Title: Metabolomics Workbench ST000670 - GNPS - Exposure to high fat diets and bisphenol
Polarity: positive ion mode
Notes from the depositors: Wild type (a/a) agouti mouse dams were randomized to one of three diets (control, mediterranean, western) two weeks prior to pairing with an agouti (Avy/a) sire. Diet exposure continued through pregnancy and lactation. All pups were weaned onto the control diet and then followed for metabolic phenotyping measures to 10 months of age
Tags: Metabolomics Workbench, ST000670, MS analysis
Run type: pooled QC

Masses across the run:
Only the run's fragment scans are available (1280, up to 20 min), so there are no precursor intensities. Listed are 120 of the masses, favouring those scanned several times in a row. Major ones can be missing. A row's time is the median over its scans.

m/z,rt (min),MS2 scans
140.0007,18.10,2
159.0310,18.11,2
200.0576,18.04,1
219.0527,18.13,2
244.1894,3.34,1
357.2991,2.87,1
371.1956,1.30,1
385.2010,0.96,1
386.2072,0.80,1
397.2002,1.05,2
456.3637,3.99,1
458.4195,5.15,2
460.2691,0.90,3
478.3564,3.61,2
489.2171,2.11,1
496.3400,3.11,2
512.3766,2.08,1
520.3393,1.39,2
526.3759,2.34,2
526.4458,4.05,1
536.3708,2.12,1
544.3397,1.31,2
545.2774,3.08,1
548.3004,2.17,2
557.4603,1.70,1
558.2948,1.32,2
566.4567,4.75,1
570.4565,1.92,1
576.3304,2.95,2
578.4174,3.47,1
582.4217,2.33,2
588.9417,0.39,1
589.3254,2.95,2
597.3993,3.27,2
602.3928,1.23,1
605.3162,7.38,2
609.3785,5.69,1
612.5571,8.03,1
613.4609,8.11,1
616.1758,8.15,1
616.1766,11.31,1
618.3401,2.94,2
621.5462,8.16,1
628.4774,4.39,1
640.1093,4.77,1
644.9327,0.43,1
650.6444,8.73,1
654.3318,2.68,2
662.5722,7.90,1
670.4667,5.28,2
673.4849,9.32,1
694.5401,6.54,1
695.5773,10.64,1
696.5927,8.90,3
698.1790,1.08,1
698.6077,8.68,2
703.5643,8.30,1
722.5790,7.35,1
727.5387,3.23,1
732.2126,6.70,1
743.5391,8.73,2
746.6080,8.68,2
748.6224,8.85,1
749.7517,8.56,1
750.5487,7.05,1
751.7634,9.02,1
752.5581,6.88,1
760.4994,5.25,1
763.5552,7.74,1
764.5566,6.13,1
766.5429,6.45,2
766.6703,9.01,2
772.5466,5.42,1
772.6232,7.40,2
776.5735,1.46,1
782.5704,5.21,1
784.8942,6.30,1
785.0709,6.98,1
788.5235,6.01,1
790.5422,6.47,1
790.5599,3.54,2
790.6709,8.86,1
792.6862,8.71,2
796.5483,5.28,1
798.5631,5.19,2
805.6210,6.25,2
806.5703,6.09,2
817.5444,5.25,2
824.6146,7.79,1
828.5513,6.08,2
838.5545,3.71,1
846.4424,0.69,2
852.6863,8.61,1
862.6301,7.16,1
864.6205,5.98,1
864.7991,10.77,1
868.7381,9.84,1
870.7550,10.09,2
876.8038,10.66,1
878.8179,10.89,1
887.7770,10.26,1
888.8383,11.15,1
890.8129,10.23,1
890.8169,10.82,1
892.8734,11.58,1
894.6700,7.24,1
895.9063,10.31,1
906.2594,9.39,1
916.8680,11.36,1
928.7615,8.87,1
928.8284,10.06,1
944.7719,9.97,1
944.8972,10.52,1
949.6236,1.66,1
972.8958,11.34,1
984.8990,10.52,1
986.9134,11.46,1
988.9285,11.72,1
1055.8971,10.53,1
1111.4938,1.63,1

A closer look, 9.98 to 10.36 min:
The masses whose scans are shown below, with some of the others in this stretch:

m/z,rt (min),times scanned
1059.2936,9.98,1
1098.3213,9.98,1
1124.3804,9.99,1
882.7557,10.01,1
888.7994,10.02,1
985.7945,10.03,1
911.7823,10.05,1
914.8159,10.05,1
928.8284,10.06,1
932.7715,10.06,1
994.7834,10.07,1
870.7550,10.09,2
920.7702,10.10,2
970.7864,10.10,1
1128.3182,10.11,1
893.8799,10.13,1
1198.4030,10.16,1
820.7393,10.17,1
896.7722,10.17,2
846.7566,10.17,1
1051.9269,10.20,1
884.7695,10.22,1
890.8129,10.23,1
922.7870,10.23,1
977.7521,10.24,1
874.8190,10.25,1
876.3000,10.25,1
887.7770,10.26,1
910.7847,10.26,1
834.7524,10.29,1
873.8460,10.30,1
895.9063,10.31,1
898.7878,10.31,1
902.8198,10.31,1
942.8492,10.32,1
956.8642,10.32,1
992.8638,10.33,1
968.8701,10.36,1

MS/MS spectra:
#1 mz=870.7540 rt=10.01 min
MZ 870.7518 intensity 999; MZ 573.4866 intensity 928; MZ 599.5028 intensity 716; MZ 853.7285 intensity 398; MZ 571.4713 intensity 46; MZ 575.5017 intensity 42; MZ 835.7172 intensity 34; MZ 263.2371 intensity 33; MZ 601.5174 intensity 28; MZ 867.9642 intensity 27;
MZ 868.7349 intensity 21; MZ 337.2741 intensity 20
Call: triacylglycerol; TG 52:5; C55H96O6; [M+NH4]+.
Fragment ions: 870.7518 = C55H100NO6+ (precursor); 853.7285 = C55H97O6+ (NH3 lost); 599.5028 = C39H67O4+; 575.5017 = C37H67O4+; 573.4866 = C37H65O4+; 571.4713 = C37H63O4+

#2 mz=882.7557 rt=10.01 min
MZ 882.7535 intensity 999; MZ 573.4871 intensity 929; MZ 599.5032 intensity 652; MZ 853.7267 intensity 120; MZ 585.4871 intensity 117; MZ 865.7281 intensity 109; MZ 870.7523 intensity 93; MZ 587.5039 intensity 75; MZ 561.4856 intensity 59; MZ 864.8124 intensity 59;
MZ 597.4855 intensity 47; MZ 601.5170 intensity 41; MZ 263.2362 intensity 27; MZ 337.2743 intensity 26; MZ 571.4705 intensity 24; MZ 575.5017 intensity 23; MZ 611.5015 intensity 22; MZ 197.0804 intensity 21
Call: Lipid: TG 53:6 (C56H96O6, [M+NH4]+). Only the total of carbons and double bonds is known.
Fragment ions: 882.7535 = C56H100NO6+ (precursor); 865.7281 = C56H97O6+ (NH3 lost); 853.7267 = C55H97O6+ (CH3N lost); 601.5170 = C39H69O4+; 599.5032 = C39H67O4+; 597.4855 = C39H65O4+; 587.5039 = C38H67O4+; 585.4871 = C38H65O4+; 573.4871 = C37H65O4+; 561.4856 = C36H65O4+

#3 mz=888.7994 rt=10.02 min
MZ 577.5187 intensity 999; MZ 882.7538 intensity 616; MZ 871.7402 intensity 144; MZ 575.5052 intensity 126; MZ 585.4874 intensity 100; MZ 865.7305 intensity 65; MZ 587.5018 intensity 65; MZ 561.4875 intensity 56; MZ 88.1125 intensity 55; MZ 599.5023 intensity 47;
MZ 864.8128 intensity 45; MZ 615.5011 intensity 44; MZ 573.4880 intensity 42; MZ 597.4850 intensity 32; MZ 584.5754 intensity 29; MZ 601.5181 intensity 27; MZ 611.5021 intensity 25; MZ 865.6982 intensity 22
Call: C56H106NO6+; most likely C56H102O6 as [M+NH4]+. No structure assigned. Confidence 0.83.
Fragment ions: 587.5018 = C38H67O4+; 577.5187 = C37H69O4+; 575.5052 = C37H67O4+; 573.4880 = C37H65O4+; 561.4875 = C36H65O4+

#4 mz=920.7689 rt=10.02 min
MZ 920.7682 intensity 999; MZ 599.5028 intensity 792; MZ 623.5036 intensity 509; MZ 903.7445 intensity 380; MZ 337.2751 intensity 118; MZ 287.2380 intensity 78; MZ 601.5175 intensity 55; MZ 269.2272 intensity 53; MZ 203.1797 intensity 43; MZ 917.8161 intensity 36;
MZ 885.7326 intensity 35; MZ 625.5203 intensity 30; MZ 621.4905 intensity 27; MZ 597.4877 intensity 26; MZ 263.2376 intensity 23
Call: [M+NH4]+ of TG 56:8, C59H98O6 (rule-based lipid annotation).
Fragment ions: 920.7682 = C59H102NO6+ (precursor); 903.7445 = C59H99O6+ (NH3 lost); 885.7326 = C59H97O5+ (H2O + NH3 lost); 623.5036 = C41H67O4+; 601.5175 = C39H69O4+; 599.5028 = C39H67O4+; 337.2751 = C21H37O3+; 287.2380 = C20H31O+; 269.2272 = C20H29+; 203.1797 = C15H23+

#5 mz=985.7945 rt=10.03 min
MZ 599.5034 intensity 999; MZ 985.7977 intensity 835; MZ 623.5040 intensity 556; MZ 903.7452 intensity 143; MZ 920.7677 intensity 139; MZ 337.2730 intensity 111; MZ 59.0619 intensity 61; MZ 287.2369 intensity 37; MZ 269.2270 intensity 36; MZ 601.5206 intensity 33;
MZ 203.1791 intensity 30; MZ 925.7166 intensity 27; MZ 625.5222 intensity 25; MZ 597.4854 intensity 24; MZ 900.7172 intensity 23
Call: Ion formula probably C63H105N2O6+. Another ion of the same compound would help confirm this. Confidence 0.85.
Fragment ions: 985.7977 = C63H105N2O6+ (precursor); 920.7677 = C59H102NO6+ (C4H3N lost); 903.7452 = C59H99O6+ (C4H6N2 lost); 337.2730 = C21H37O3+

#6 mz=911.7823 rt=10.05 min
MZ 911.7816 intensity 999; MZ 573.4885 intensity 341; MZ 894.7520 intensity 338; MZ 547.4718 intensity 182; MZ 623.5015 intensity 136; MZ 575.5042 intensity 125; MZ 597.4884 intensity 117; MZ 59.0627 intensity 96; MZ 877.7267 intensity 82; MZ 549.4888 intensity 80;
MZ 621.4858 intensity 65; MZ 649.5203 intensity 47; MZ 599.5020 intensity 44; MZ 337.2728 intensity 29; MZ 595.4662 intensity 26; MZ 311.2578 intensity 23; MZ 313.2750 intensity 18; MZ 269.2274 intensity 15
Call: Composition C57H103N2O6+; not identified further. Another ion of the same compound would help confirm this. Confidence 0.94.
Fragment ions: 911.7816 = C57H103N2O6+ (precursor); 894.7520 = C57H100NO6+ (NH3 lost); 621.4858 = C36H65N2O6+; 597.4884 = C39H65O4+; 595.4662 = C34H63N2O6+; 575.5042 = C37H67O4+; 573.4885 = C37H65O4+; 549.4888 = C35H65O4+; 337.2728 = C21H37O3+; 313.2750 = C19H37O3+; 311.2578 = C19H35O3+; 269.2274 = C20H29+

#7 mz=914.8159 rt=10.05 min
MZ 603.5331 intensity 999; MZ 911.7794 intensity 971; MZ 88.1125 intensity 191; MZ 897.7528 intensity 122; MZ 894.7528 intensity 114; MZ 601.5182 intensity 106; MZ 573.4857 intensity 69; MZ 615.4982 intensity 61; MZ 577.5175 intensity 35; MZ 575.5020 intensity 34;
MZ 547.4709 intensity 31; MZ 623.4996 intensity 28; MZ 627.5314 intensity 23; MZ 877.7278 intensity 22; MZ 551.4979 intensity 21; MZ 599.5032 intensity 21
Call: Ion formula probably C58H108NO6+. Confidence 0.53.
Fragment ions: 615.4982 = C39H67O5+; 603.5331 = C39H71O4+; 601.5182 = C39H69O4+; 573.4857 = C37H65O4+

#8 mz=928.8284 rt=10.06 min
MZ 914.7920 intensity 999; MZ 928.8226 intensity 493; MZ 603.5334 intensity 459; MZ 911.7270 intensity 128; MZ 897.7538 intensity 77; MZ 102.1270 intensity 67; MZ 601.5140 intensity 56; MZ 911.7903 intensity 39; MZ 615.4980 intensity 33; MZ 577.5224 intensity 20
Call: Composition C59H110NO6+; not identified further. This scan alone may not settle the call.

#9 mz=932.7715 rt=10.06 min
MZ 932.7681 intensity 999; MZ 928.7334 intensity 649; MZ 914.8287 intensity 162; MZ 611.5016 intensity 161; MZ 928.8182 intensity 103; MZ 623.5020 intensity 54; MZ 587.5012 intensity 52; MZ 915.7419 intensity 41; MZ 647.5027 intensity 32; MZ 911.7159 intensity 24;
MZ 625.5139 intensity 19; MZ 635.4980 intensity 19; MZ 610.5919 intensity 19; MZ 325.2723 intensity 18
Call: Ion formula probably C60H102NO6+.

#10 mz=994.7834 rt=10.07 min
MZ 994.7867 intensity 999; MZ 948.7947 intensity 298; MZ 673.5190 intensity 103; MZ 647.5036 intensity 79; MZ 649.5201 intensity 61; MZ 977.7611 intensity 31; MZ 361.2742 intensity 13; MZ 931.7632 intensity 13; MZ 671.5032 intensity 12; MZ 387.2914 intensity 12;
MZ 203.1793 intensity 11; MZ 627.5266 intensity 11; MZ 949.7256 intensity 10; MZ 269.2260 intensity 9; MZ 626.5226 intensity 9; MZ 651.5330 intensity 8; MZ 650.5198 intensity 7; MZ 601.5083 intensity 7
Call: triacylglycerol; TG 62:13; C65H100O6; [M+NH4]+.
Fragment ions: 994.7867 = C65H104NO6+ (precursor); 977.7611 = C65H101O6+ (NH3 lost); 673.5190 = C45H69O4+; 671.5032 = C45H67O4+; 649.5201 = C43H69O4+; 647.5036 = C43H67O4+; 361.2742 = C23H37O3+

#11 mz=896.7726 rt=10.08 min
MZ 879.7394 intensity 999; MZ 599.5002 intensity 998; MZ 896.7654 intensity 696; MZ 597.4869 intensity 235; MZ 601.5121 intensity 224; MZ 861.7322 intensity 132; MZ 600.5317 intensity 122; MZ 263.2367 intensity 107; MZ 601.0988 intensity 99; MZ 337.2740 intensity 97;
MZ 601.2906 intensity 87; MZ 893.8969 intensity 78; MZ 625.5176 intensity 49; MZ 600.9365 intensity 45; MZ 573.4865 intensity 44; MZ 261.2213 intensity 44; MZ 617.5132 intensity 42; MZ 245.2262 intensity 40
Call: triacylglycerol; TG 54:6; C57H98O6; [M+NH4]+. Sum composition; the individual chains are not resolved.
Fragment ions: 896.7654 = C57H102NO6+ (precursor); 879.7394 = C57H99O6+ (NH3 lost); 861.7322 = C57H97O5+ (H2O + NH3 lost); 625.5176 = C41H69O4+; 617.5132 = C39H69O5+; 599.5002 = C39H67O4+; 597.4869 = C39H65O4+; 573.4865 = C37H65O4+; 337.2740 = C21H37O3+; 263.2367 = C18H31O+; 261.2213 = C18H29O+

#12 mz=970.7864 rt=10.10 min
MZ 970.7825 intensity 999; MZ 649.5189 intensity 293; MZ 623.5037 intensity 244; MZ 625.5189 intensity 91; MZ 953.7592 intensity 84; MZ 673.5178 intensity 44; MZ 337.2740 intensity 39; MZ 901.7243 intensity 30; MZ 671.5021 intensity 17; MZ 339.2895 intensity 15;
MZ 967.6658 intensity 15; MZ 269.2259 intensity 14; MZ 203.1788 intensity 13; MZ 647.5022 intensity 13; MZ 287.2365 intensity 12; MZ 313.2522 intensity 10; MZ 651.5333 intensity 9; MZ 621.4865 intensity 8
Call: Lipid: TG 60:11 (C63H100O6, [M+NH4]+).
Fragment ions: 970.7825 = C63H104NO6+ (precursor); 953.7592 = C63H101O6+ (NH3 lost); 901.7243 = C59H97O6+ (C4H7N lost); 673.5178 = C45H69O4+; 671.5021 = C45H67O4+; 649.5189 = C43H69O4+; 647.5022 = C43H67O4+; 625.5189 = C41H69O4+; 623.5037 = C41H67O4+; 339.2895 = C21H39O3+; 337.2740 = C21H37O3+; 269.2259 = C20H29+; 203.1788 = C15H23+

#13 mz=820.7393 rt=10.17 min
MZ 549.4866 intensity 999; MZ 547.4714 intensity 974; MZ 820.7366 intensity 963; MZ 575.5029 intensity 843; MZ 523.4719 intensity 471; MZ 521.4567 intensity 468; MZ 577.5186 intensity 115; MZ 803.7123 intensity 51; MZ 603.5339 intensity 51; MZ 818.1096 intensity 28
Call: triacylglycerol; TG 48:2; C51H94O6; [M+NH4]+.
Fragment ions: 820.7366 = C51H98NO6+ (precursor); 803.7123 = C51H95O6+ (NH3 lost); 603.5339 = C39H71O4+; 577.5186 = C37H69O4+; 575.5029 = C37H67O4+; 549.4866 = C35H65O4+; 547.4714 = C35H63O4+; 523.4719 = C33H63O4+; 521.4567 = C33H61O4+

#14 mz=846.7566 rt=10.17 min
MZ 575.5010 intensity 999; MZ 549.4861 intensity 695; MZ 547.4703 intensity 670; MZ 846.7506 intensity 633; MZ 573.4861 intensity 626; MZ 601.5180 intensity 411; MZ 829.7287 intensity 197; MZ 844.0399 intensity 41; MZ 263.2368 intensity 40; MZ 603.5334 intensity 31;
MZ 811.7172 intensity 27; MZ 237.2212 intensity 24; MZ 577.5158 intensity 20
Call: [M+NH4]+ of TG 50:3, C53H96O6 (rule-based lipid annotation).
Fragment ions: 846.7506 = C53H100NO6+ (precursor); 829.7287 = C53H97O6+ (NH3 lost); 601.5180 = C39H69O4+; 575.5010 = C37H67O4+; 573.4861 = C37H65O4+; 549.4861 = C35H65O4+; 547.4703 = C35H63O4+; 263.2368 = C18H31O+

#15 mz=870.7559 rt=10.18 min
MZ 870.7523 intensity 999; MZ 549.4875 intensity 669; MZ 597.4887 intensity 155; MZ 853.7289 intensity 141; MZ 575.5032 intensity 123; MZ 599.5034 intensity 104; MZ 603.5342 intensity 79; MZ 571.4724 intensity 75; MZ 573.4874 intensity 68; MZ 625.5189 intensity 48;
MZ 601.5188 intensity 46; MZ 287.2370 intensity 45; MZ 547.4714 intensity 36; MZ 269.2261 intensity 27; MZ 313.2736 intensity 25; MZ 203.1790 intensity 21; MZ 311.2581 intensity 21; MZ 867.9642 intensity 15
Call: Level 3: TG 52:5 | C55H96O6 | [M+NH4]+.
Fragment ions: 870.7523 = C55H100NO6+ (precursor); 853.7289 = C55H97O6+ (NH3 lost); 625.5189 = C41H69O4+; 603.5342 = C39H71O4+; 601.5188 = C39H69O4+; 599.5034 = C39H67O4+; 597.4887 = C39H65O4+; 575.5032 = C37H67O4+; 573.4874 = C37H65O4+; 571.4724 = C37H63O4+; 549.4875 = C35H65O4+; 547.4714 = C35H63O4+; 287.2370 = C20H31O+; 269.2261 = C20H29+

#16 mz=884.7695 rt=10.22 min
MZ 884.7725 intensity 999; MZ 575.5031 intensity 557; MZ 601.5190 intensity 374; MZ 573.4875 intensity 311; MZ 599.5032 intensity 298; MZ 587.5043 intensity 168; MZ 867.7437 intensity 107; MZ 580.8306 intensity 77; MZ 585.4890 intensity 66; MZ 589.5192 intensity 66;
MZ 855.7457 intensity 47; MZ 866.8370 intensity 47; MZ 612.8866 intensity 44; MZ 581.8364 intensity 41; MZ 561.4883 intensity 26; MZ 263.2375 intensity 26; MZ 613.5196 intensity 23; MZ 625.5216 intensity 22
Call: [M+NH4]+ of TG 53:5, C56H98O6 (rule-based lipid annotation).
Fragment ions: 884.7725 = C56H102NO6+ (precursor); 867.7437 = C56H99O6+ (NH3 lost); 855.7457 = C55H99O6+ (CH3N lost); 625.5216 = C41H69O4+; 613.5196 = C40H69O4+; 601.5190 = C39H69O4+; 599.5032 = C39H67O4+; 589.5192 = C38H69O4+; 587.5043 = C38H67O4+; 585.4890 = C38H65O4+; 575.5031 = C37H67O4+; 573.4875 = C37H65O4+; 561.4883 = C36H65O4+; 263.2375 = C18H31O+

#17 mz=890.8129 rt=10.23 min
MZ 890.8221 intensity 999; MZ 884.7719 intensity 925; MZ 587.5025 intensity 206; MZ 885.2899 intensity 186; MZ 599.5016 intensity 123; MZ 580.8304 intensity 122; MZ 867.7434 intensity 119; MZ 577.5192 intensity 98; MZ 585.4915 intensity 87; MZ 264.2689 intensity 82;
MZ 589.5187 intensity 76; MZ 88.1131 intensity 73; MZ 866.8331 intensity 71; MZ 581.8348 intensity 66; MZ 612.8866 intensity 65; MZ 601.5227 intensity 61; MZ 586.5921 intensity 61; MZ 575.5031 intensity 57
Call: Composition C56H108NO6+; not identified further. This scan alone may not settle the call. Much of the strong signal is not assigned to this ion.

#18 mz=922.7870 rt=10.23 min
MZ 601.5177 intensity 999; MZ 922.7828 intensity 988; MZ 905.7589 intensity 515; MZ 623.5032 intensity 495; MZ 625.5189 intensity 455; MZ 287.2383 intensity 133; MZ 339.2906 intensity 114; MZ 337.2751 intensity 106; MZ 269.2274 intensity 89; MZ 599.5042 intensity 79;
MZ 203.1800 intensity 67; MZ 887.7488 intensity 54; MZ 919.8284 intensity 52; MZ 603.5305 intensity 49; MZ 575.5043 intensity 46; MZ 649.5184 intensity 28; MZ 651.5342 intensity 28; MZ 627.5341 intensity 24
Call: Lipid: TG 56:7 (C59H100O6, [M+NH4]+). Sum composition; the individual chains are not resolved.
Fragment ions: 922.7828 = C59H104NO6+ (precursor); 905.7589 = C59H101O6+ (NH3 lost); 887.7488 = C59H99O5+ (H2O + NH3 lost); 625.5189 = C41H69O4+; 623.5032 = C41H67O4+; 601.5177 = C39H69O4+; 599.5042 = C39H67O4+; 575.5043 = C37H67O4+; 339.2906 = C21H39O3+; 337.2751 = C21H37O3+; 287.2383 = C20H31O+; 269.2274 = C20H29+; 203.1800 = C15H23+

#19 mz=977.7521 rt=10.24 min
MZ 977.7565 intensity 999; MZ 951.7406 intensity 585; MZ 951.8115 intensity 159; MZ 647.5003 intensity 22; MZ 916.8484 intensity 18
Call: Ion formula probably C63H102NaO6+.

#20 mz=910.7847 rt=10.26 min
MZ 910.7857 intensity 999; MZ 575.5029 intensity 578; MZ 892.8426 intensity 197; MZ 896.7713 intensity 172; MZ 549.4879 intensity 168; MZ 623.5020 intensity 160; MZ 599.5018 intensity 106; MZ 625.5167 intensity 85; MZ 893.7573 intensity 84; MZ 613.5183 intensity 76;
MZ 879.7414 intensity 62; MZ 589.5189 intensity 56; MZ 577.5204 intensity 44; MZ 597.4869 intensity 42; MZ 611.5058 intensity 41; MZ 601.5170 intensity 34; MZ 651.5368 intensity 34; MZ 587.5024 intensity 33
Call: Composition C58H104NO6+; not identified further. Confidence 1.00. Likely class: Glycerolipids.
Fragment ions: 910.7857 = C58H104NO6+ (precursor); 896.7713 = C57H102NO6+ (CH2 lost); 893.7573 = C58H101O6+ (NH3 lost); 879.7414 = C57H99O6+ (CH5N lost); 651.5368 = C43H71O4+; 625.5167 = C41H69O4+; 623.5020 = C41H67O4+; 613.5183 = C40H69O4+; 611.5058 = C40H67O4+; 601.5170 = C39H69O4+; 599.5018 = C39H67O4+; 597.4869 = C39H65O4+; 589.5189 = C38H69O4+; 587.5024 = C38H67O4+; 577.5204 = C37H69O4+; 575.5029 = C37H67O4+; 549.4879 = C35H65O4+

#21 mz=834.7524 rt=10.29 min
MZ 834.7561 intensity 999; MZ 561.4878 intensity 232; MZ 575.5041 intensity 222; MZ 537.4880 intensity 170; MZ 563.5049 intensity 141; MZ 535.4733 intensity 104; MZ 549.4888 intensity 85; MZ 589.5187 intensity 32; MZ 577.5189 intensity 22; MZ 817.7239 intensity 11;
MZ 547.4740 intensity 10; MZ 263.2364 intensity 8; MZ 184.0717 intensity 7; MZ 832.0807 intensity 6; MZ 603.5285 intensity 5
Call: Lipid: TG 49:2 (C52H96O6, [M+NH4]+).
Fragment ions: 834.7561 = C52H100NO6+ (precursor); 817.7239 = C52H97O6+ (NH3 lost); 589.5187 = C38H69O4+; 577.5189 = C37H69O4+; 575.5041 = C37H67O4+; 563.5049 = C36H67O4+; 561.4878 = C36H65O4+; 549.4888 = C35H65O4+; 547.4740 = C35H63O4+; 537.4880 = C34H65O4+; 535.4733 = C34H63O4+

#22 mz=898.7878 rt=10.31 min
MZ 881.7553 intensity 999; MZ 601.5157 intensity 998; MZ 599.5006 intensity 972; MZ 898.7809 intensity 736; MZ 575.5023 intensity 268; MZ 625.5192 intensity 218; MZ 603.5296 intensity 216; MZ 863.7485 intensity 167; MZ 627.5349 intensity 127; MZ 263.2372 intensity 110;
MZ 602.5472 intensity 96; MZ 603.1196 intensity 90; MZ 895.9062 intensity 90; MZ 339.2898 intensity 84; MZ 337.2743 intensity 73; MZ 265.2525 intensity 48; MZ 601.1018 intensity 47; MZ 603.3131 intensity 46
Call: Level 3: TG 54:5 | C57H100O6 | [M+NH4]+. Only the total of carbons and double bonds is known.
Fragment ions: 898.7809 = C57H104NO6+ (precursor); 881.7553 = C57H101O6+ (NH3 lost); 863.7485 = C57H99O5+ (H2O + NH3 lost); 627.5349 = C41H71O4+; 625.5192 = C41H69O4+; 601.5157 = C39H69O4+; 599.5006 = C39H67O4+; 575.5023 = C37H67O4+; 339.2898 = C21H39O3+; 337.2743 = C21H37O3+; 265.2525 = C18H33O+; 263.2372 = C18H31O+

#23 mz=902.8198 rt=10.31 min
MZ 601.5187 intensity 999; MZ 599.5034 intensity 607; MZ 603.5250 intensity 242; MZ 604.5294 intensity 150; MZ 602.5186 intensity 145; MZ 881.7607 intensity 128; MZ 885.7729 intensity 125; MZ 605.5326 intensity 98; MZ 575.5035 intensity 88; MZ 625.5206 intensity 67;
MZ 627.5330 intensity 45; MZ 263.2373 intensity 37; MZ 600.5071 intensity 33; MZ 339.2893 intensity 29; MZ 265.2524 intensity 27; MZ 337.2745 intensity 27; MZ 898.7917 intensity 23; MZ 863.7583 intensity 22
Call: No confident formula. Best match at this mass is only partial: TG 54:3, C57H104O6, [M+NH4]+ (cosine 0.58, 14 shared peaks).

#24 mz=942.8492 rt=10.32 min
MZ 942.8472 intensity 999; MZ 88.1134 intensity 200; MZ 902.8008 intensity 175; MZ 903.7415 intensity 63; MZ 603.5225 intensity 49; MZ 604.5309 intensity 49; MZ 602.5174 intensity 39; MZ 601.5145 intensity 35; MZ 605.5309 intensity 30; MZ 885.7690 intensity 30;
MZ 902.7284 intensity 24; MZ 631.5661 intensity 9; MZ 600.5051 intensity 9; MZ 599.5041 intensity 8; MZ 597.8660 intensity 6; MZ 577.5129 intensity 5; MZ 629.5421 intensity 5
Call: Ion formula probably C60H112NO6+. This scan alone may not settle the call.

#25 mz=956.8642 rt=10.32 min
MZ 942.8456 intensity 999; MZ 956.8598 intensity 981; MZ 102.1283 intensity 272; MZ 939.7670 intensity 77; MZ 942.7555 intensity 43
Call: Ion formula probably C61H114NO6+. Confidence 0.87. Likely class: Glycerolipids. This scan alone may not settle the call.
Fragment ions: 956.8598 = C61H114NO6+ (precursor); 942.8456 = C60H112NO6+ (CH2 lost)

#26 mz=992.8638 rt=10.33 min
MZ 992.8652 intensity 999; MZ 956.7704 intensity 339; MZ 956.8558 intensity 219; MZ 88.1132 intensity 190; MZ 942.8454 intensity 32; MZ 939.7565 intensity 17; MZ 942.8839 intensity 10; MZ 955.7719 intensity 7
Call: Ion formula probably C64H114NO6+. This scan alone may not settle the call.

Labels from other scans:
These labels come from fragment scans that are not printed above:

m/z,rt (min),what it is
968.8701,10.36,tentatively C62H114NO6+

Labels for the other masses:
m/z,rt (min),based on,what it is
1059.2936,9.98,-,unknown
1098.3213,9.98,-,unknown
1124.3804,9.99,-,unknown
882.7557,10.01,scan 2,"TG 53:6, C56H96O6 [M+NH4]+"
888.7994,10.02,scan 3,probably C56H102O6 [M+NH4]+
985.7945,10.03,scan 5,tentatively C63H105N2O6+
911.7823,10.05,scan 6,probably C57H103N2O6+
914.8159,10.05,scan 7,tentatively C58H108NO6+
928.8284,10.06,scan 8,probably C59H110NO6+
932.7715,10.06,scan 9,tentatively C60H102NO6+
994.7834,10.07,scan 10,"TG 62:13, C65H100O6 [M+NH4]+"
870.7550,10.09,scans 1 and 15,"TG 52:5, C55H96O6 [M+NH4]+"
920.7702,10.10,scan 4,"TG 56:8, C59H98O6 [M+NH4]+"
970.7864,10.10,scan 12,"TG 60:11, C63H100O6 [M+NH4]+"
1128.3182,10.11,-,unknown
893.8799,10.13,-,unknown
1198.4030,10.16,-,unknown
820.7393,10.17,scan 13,"TG 48:2, C51H94O6 [M+NH4]+"
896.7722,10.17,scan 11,"TG 54:6, C57H98O6 [M+NH4]+"
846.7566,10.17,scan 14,"TG 50:3, C53H96O6 [M+NH4]+"
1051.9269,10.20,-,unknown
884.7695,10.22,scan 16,"TG 53:5, C56H98O6 [M+NH4]+"
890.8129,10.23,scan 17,probably C56H108NO6+ (the spectrum may be mixed)
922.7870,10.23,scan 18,"TG 56:7, C59H100O6 [M+NH4]+"
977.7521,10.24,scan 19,tentatively C63H102NaO6+
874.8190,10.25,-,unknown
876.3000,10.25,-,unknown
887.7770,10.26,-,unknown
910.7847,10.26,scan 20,C58H104NO6+
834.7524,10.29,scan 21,"TG 49:2, C52H96O6 [M+NH4]+"
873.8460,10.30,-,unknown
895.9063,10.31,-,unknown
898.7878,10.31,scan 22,"TG 54:5, C57H100O6 [M+NH4]+"
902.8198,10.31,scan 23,unknown
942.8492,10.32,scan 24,tentatively C60H112NO6+
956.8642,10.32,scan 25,tentatively C61H114NO6+
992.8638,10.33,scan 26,tentatively C64H114NO6+